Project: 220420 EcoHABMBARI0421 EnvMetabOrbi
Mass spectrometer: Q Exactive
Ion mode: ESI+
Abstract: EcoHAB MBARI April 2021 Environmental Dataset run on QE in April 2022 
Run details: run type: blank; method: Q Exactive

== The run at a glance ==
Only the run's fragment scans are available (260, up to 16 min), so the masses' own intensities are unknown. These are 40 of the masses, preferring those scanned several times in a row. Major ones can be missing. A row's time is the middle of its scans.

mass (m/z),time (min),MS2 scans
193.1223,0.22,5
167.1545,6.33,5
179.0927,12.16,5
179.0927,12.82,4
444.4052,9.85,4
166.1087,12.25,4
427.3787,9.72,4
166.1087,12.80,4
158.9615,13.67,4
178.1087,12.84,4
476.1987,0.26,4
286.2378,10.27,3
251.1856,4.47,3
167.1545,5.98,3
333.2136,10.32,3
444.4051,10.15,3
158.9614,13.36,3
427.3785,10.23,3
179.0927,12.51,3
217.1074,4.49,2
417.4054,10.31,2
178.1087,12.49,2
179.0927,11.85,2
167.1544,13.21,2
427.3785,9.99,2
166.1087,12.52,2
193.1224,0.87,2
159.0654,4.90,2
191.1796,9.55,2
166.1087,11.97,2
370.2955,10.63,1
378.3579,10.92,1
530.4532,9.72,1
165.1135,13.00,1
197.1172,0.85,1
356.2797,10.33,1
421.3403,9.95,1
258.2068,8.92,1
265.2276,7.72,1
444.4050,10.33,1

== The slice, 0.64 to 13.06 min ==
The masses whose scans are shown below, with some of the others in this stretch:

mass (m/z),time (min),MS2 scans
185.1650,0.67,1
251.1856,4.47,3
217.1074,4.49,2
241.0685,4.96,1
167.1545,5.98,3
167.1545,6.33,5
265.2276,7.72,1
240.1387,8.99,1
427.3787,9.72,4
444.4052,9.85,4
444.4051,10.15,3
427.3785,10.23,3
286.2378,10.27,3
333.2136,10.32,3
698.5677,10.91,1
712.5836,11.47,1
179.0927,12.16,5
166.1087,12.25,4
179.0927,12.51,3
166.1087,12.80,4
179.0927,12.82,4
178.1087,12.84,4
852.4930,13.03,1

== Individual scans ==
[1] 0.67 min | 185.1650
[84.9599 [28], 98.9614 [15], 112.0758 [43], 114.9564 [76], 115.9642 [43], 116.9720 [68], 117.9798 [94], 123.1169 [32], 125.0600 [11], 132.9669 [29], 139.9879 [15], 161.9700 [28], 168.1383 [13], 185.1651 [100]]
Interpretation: The ion is C10H21N2O+. Some main peaks are unassigned, so the spectrum may be mixed.

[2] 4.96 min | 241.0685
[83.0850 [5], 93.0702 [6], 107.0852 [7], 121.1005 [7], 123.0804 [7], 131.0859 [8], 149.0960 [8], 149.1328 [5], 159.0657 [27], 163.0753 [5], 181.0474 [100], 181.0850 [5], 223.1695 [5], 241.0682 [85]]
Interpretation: Likely triacetin, CC(=O)OCC(COC(C)=O)OC(C)=O (C9H14O6, [M+Na]+). Likely class: Glycerolipids.
Chance of each structure for C9H14O6 [M+Na]+: 85% triacetin, CC(=O)OCC(COC(C)=O)OC(C)=O; 15% other
Peaks: 83.0850 C6H11+; 93.0702 C7H9+; 123.0804 C8H11O+; 159.0657 C7H11O4+; 181.0474 C7H10NaO4+; 241.0682 C9H14NaO6+ precursor

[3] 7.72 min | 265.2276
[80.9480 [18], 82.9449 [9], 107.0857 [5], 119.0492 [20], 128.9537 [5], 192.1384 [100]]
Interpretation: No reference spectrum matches. Tentative formulas, best first: C16H29N2O+, score 0.75. The first would be C16H28N2O as [M+H]+. Under C16H29N2O+: fragment formulas: 192.1384 C12H18NO+, 119.0492 C8H7O+, 107.0857 C8H11+.

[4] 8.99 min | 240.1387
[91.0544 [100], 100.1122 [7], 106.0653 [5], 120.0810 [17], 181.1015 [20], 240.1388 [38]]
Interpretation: [M+H]+ of C16H17NO; best candidate, uncertain: N,N-dibenzylacetamide, CC(=O)N(Cc1ccccc1)Cc1ccccc1. Likely class: Benzene and substituted derivatives.
Chance of each structure for C16H17NO [M+H]+: 59% N,N-dibenzylacetamide, CC(=O)N(Cc1ccccc1)Cc1ccccc1; 41% other
Peaks: 91.0544 C7H7+; 106.0653 C7H8N+; 120.0810 C8H10N+; 181.1015 C14H13+; 240.1388 C16H18NO+ precursor

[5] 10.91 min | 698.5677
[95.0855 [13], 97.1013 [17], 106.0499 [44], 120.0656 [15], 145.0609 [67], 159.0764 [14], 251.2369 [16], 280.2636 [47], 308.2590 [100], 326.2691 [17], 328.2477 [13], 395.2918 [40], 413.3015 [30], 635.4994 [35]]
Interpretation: [M+NH4]+ of C39H72N2O7; a weak lead is CCCCCCCCC=CCCCC(CCCCCCCC(=O)NCC(=O)NC(CO)C(=O)O)OC(=O)CCCCCCCCCCC or something close to it. Likely class: Carboxylic acids and derivatives.
Peaks: 95.0855 C7H11+; 97.1013 C7H13+; 106.0499 C3H8NO3+; 120.0656 C4H10NO3+; 145.0609 C5H9N2O3+; 159.0764 C6H11N2O3+; 251.2369 C17H31O+; 280.2636 C18H34NO+; 308.2590 C19H34NO2+; 326.2691 C19H36NO3+; 395.2918 C22H39N2O4+; 413.3015 C22H41N2O5+; 635.4994 C37H67N2O6+

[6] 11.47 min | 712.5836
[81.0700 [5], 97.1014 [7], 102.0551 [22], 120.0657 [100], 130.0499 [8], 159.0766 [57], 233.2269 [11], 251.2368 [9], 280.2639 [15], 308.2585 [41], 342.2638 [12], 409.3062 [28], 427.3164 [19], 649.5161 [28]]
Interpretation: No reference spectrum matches. Tentative formulas, best first: C40H78N3O7+, score 0.18. Small ions: 159.0766 C6H11N2O3+, 130.0499 C5H8NO3+, 120.0657 C4H10NO3+, 102.0551 C4H8NO2+, 97.1014 C7H13+, 81.0700 C6H9+.

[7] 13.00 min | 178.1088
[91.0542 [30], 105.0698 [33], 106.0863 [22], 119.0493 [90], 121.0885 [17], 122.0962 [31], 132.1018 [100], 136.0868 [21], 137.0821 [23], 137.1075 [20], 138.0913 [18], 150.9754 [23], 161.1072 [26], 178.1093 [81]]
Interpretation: The ion is C8H12N5+. A better scan would help confirm this.

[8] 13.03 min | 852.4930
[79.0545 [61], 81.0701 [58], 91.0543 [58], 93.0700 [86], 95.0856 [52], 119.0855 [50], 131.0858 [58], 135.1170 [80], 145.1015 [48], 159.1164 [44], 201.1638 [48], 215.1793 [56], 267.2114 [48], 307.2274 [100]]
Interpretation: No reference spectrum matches. No confident formula. Small ions: 145.1015 C11H13+, 135.1170 C10H15+, 131.0858 C10H11+, 119.0855 C9H11+, 95.0856 C7H11+, 93.0700 C7H9+, 91.0543 C7H7+, 81.0701 C6H9+, 79.0545 C6H7+. Possible markers: 91.0543 (benzyl or tropylium).

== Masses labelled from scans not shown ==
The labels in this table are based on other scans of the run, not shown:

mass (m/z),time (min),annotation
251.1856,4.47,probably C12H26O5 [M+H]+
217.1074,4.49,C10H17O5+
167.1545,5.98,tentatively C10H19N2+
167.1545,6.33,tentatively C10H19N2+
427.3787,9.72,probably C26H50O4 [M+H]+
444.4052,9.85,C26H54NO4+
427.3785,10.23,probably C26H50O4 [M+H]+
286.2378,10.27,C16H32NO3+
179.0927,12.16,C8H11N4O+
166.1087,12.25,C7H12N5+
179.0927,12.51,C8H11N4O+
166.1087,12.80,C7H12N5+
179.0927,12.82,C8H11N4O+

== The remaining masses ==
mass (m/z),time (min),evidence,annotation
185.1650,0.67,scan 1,probably C10H21N2O+ (the spectrum may be mixed)
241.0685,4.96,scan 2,"likely triacetin, C9H14O6 [M+Na]+"
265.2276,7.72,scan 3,no label
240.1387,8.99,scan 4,"tentatively N,N-dibenzylacetamide, C16H17NO [M+H]+"
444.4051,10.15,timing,probably [M+NH4]+ of the molecule that gives 427.3785 (C26H50O4)
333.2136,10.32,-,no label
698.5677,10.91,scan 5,"tentatively CCCCCCCCC=CCCCC(CCCCCCCC(=O)NCC(=O)NC(CO)C(=O)O)OC(=O)CCCCCCCCCCC or an isomer, C39H72N2O7 [M+NH4]+"
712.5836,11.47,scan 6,no label
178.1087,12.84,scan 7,probably C8H12N5+
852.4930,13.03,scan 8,no label

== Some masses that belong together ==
- At 10.23 min, 2 masses probably come from one molecule, C26H50O4: 427.3785 [M+H]+ and 444.4051 [M+NH4]+.